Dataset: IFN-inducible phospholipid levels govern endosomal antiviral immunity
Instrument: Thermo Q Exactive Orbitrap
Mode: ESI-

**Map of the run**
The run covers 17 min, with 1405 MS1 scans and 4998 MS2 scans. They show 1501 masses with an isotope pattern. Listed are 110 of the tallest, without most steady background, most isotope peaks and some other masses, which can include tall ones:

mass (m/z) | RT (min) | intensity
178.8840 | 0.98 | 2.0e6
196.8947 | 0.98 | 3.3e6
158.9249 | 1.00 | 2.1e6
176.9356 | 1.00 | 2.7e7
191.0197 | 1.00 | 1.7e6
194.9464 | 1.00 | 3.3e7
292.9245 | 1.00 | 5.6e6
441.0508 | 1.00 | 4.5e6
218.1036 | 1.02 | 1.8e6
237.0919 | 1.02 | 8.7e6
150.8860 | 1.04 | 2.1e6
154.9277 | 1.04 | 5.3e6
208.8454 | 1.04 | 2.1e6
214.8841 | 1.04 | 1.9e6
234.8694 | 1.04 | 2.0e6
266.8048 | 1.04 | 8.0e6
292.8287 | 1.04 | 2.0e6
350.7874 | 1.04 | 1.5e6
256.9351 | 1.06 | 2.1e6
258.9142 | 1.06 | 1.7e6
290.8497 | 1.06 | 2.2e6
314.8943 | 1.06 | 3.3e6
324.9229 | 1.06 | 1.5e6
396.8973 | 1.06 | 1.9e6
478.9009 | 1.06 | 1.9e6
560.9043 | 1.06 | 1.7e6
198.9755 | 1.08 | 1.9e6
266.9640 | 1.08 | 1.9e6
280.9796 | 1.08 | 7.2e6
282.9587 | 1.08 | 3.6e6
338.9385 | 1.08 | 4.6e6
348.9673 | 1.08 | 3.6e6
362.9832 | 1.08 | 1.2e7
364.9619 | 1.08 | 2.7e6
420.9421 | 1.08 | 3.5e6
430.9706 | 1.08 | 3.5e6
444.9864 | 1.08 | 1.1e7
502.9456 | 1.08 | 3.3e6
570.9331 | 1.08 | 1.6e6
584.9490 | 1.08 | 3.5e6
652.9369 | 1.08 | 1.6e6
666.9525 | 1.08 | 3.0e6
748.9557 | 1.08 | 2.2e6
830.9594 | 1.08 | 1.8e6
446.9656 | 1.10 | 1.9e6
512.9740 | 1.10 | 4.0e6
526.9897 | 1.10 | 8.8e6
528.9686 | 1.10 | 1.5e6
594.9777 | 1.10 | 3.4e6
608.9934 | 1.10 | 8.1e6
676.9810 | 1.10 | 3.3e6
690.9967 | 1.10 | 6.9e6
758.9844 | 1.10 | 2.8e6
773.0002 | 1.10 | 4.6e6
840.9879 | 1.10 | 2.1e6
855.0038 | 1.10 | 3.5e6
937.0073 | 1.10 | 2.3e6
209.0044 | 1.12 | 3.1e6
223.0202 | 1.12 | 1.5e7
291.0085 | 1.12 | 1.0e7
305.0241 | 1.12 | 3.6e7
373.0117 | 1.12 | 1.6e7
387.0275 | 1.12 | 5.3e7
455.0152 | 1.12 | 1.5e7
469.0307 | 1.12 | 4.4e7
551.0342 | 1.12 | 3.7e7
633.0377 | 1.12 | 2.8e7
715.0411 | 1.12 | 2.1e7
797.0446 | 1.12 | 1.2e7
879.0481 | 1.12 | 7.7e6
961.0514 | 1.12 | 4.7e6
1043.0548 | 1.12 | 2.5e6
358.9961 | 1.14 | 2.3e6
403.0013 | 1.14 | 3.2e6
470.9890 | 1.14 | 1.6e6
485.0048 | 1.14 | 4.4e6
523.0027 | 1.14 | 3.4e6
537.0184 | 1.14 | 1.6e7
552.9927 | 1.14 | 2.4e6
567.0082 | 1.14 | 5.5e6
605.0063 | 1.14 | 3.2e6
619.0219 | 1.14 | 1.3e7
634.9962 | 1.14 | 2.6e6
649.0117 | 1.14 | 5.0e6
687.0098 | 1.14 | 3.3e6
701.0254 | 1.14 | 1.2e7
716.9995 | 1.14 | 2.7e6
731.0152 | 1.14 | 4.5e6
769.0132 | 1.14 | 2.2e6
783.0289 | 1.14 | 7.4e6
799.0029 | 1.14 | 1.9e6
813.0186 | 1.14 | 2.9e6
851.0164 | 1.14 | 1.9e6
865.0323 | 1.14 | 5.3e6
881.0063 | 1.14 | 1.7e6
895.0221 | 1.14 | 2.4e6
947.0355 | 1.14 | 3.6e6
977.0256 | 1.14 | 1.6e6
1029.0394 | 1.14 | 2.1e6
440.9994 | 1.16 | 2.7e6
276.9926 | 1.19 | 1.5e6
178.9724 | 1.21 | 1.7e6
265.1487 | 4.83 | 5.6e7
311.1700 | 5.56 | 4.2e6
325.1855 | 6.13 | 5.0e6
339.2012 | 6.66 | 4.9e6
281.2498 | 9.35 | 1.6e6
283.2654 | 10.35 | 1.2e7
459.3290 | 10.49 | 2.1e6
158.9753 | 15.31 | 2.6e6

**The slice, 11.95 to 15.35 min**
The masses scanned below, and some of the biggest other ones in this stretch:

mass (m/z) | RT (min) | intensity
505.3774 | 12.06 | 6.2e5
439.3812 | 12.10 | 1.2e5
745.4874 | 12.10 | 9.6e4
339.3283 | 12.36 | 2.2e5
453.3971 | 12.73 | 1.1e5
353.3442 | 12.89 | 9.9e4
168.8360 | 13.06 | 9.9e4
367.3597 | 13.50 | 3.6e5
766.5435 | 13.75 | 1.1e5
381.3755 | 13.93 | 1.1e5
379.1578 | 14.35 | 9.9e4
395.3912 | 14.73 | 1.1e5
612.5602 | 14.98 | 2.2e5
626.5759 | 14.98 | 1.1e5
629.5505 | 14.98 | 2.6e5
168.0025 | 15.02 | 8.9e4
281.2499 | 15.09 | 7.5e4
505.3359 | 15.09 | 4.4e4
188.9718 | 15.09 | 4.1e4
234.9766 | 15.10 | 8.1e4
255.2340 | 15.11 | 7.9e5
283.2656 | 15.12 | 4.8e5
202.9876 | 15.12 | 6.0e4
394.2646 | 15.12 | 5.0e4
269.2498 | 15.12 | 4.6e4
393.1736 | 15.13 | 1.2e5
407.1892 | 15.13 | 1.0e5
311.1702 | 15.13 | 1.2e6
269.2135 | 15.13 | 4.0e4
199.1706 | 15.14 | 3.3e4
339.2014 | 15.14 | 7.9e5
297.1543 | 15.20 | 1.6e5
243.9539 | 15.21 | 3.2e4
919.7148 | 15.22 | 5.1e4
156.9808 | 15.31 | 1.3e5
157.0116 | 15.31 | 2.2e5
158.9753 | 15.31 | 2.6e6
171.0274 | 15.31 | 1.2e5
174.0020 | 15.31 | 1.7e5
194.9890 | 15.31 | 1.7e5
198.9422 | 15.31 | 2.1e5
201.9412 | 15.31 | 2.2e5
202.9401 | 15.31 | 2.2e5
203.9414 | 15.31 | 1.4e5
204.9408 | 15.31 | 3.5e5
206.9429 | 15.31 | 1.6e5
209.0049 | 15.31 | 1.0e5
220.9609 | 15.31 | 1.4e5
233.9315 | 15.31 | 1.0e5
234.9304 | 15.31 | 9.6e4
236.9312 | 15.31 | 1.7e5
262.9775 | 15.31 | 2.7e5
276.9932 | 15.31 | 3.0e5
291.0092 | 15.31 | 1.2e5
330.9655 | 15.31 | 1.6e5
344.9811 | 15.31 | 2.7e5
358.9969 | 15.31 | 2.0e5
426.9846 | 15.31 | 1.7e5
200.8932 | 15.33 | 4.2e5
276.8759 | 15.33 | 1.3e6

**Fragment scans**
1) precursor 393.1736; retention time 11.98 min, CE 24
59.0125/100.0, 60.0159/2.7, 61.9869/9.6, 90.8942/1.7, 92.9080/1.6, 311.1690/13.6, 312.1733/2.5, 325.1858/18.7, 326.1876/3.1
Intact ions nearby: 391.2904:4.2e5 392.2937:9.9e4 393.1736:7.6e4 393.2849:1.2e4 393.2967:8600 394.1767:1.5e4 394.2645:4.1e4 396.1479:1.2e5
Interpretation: Formula candidates: C21H29O5S-, score 0.61; C21H26FO6-, score 0.13. The first would be C21H30O5S as [M-H]-.

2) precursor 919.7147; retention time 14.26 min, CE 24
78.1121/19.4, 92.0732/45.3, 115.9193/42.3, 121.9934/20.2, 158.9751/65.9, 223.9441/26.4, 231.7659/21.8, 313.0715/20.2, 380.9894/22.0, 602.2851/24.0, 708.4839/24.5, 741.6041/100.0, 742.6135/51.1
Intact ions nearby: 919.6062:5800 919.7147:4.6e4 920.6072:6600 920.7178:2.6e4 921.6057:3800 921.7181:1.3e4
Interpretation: Ion formula probably C50H100N2O10P-. This ion alone may not settle the call.

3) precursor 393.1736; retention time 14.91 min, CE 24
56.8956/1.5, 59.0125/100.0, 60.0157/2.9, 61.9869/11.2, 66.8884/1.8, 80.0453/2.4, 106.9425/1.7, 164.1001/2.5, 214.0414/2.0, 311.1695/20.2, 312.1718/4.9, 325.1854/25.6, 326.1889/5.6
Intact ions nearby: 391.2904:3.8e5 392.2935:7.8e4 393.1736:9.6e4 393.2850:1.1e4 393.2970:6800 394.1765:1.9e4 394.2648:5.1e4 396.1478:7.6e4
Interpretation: Formula candidates: C21H26FO6-, score 0.13.

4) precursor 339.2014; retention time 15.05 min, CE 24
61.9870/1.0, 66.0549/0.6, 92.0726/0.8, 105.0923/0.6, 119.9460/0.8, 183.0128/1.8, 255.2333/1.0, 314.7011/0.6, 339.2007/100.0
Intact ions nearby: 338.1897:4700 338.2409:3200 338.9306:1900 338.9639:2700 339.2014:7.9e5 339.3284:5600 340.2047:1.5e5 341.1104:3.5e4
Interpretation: Ion formula probably C19H31O3S-.

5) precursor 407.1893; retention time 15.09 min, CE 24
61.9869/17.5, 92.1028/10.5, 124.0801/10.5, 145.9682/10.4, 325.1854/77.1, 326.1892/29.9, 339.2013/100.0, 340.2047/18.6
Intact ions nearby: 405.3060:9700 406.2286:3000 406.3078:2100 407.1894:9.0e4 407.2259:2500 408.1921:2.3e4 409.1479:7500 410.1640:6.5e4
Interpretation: Formula candidates: C22H31O5S-, score 0.55.

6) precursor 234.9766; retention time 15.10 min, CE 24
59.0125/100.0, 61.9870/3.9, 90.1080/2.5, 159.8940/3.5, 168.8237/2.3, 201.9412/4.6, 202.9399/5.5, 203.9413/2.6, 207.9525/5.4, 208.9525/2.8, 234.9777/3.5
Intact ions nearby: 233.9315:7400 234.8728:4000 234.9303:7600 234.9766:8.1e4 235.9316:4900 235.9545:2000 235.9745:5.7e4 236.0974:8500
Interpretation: Formula candidates: C6H4ClN2O6-, score 0.76.

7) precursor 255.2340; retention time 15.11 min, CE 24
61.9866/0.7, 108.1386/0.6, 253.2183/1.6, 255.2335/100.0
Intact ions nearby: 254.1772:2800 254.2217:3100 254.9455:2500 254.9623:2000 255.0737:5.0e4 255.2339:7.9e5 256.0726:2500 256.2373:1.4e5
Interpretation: Ion formula probably C16H31O2-.

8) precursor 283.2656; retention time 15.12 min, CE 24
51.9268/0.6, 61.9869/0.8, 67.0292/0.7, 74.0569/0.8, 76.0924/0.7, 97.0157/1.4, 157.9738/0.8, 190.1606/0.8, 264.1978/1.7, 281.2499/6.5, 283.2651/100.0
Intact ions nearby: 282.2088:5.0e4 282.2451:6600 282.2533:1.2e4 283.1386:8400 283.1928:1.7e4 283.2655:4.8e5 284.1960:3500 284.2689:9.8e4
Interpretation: The ion is C18H35O2-.

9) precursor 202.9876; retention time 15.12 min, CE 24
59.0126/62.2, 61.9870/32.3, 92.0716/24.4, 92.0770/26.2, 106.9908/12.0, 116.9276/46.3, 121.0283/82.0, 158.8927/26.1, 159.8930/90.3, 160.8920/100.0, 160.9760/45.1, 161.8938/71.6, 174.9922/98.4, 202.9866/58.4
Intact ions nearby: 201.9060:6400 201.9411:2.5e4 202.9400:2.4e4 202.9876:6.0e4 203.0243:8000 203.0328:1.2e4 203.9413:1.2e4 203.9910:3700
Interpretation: Reads as inorganic or metal-containing ion. This scan alone may not settle the call. Estimated probability 0.78.

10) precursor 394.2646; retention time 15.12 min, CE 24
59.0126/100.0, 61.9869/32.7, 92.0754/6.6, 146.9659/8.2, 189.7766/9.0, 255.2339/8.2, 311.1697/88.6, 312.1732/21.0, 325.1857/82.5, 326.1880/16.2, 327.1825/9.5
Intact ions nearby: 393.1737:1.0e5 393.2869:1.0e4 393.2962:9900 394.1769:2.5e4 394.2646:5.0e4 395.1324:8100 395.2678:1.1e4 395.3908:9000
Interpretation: Formula candidates: C19H40NO5S-, score 0.09.

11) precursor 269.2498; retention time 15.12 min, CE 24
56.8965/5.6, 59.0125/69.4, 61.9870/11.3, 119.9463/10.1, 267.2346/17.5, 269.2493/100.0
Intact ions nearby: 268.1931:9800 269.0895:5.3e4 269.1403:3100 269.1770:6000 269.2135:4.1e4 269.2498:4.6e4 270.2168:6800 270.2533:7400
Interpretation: Ion formula probably C17H33O2-. Estimated probability 0.64. The spectrum may be mixed.
Assigned peaks:
  59.0125 C2H3O2-
  269.2493 C17H33O2- (precursor)

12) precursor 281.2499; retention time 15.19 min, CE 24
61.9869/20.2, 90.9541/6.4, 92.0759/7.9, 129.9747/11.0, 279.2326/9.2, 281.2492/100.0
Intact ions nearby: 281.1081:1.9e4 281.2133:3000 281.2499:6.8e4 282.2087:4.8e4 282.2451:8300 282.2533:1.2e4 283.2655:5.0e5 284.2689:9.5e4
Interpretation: Ion formula probably C18H33O2-. This scan alone may not settle the call.

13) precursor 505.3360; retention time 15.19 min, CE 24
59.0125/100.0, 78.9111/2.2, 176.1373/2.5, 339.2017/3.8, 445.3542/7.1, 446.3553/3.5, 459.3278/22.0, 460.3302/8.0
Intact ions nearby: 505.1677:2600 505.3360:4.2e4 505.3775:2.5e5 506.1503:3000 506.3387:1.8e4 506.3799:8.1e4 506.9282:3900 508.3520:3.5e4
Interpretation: Formula candidates: C27H45N4O5-, score 0.10. The spectrum may be mixed.

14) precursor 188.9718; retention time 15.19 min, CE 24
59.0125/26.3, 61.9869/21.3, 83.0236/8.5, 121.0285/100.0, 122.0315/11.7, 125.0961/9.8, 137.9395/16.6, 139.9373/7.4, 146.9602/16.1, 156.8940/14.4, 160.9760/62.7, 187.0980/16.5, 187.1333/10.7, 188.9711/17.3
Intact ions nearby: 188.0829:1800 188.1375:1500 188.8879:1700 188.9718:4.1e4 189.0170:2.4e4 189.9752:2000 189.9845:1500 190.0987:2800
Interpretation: Losses from the precursor: CO to 160.9760, C2H2O to 146.9602.

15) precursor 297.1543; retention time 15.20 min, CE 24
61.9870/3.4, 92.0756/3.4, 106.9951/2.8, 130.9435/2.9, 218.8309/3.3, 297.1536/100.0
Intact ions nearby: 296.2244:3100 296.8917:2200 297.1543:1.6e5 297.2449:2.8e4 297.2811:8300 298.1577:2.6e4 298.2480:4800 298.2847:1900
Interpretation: The ion is C16H25O3S-. This scan alone may not settle the call.

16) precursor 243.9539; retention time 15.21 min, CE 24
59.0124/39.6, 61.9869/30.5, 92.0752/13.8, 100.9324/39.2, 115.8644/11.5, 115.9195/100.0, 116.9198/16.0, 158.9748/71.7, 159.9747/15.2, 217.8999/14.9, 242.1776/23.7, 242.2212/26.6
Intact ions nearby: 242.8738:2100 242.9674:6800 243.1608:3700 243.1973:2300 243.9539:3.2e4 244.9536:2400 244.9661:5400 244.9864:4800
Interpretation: Reads as inorganic or metal-containing ion. Estimated probability 0.80.

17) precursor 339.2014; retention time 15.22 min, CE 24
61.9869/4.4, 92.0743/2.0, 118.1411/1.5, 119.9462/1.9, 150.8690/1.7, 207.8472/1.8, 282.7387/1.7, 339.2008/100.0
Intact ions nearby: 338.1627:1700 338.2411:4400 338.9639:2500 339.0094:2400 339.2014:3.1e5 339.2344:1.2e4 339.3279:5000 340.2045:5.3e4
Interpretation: Ion formula probably C19H31O3S-. This scan alone may not settle the call.

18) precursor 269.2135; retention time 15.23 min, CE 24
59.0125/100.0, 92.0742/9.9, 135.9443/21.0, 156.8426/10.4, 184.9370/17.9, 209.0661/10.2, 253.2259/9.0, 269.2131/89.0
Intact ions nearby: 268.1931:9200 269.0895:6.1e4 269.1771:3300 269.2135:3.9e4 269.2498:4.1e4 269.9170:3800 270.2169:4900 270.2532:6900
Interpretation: Formula candidates: C16H29O3-, score 0.25. The spectrum may be mixed.

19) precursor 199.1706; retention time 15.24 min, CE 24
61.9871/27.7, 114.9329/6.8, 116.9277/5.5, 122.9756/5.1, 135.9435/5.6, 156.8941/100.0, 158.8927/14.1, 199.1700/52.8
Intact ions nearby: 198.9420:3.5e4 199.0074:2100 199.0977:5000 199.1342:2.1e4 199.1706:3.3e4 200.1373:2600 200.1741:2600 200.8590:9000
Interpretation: Reads as inorganic or metal-containing ion. Estimated probability 0.80. The spectrum may be mixed.

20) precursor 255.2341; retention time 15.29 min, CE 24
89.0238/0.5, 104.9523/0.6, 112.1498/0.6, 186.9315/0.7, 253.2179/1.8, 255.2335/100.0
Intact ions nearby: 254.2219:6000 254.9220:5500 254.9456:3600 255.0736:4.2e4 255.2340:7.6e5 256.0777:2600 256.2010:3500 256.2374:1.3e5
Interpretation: Ion formula probably C16H31O2-.

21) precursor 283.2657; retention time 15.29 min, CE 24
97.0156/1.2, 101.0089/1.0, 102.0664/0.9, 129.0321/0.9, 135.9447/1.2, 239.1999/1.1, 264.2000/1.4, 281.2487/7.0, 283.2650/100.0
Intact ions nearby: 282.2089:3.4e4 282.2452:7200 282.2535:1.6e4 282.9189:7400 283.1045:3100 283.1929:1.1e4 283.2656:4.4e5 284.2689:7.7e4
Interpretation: Likely formula C18H36O2 ([M-H]-, ion C18H35O2-).

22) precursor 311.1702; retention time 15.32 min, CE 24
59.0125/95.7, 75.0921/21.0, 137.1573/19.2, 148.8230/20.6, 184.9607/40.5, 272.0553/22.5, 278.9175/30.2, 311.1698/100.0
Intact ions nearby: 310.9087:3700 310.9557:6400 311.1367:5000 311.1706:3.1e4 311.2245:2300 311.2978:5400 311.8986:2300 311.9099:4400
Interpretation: Ion formula probably C17H27O3S-. This scan alone may not settle the call.

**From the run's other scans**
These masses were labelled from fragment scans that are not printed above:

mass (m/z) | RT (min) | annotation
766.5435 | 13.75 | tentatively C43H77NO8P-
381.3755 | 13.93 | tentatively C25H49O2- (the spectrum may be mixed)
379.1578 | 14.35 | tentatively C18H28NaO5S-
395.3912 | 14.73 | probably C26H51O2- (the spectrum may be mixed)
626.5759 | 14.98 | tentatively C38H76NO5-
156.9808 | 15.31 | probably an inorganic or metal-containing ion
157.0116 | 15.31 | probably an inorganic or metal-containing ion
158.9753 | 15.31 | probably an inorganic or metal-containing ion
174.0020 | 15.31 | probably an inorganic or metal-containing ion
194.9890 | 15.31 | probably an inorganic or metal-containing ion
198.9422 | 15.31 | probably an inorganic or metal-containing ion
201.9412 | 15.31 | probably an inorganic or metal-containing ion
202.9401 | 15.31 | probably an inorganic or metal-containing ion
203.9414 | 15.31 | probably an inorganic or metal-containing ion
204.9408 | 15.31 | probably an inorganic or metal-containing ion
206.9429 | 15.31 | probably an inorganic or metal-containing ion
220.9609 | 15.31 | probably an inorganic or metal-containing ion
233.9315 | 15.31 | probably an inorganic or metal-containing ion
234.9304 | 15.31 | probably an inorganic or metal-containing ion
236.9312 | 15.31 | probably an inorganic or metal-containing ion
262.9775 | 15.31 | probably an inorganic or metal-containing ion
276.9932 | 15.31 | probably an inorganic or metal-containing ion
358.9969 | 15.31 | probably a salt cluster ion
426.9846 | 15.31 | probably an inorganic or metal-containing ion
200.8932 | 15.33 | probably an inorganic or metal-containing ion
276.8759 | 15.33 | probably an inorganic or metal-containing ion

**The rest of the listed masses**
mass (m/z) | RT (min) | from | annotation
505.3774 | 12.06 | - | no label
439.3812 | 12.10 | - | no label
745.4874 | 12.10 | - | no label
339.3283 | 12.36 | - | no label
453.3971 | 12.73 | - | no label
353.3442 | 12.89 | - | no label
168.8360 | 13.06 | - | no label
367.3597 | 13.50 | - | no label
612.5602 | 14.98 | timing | probably [M+HCOO]- of the molecule that gives 626.5759 (tentatively C36H73NO3)
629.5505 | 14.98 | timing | probably [M+NO3]- of the molecule that gives 626.5759 (tentatively C36H73NO3)
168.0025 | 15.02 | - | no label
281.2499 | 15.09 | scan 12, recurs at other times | tentatively C18H33O2- (perhaps background, or a peak's tail)
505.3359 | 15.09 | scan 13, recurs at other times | no label (perhaps background, or a peak's tail)
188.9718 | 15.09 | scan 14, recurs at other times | no label (perhaps background, or a peak's tail)
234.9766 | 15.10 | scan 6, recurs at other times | no label (perhaps background, or a peak's tail)
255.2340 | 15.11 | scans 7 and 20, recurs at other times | tentatively C16H31O2- (perhaps background, or a peak's tail)
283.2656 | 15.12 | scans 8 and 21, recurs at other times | probably C18H36O2 [M-H]- (perhaps background, or a peak's tail)
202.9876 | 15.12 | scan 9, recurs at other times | probably an inorganic or metal-containing ion (perhaps background, or a peak's tail)
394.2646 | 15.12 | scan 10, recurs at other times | no label (perhaps background, or a peak's tail)
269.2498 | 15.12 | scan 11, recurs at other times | tentatively C17H33O2- (the spectrum may be mixed) (perhaps background, or a peak's tail)
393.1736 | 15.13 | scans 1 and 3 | no label
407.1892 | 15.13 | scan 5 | no label
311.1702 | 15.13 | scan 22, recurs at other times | tentatively C17H27O3S- (perhaps background, or a peak's tail)
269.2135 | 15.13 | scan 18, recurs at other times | no label (perhaps background, or a peak's tail)
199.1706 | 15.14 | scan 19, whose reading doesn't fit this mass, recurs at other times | no label (perhaps background, or a peak's tail)
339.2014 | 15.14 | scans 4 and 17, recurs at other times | tentatively C19H31O3S- (perhaps background, or a peak's tail)
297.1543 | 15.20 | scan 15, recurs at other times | probably C16H25O3S- (perhaps background, or a peak's tail)
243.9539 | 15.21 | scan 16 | probably an inorganic or metal-containing ion
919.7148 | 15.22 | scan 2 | tentatively C50H100N2O10P-
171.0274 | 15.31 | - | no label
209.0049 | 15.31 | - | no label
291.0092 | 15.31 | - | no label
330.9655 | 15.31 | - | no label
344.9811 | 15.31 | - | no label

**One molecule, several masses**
- At 14.98 min, 3 masses probably come from one molecule, C36H73NO3: 626.5759 [M+CH3COO]-, 612.5602 [M+HCOO]- and 629.5505 [M+NO3]-.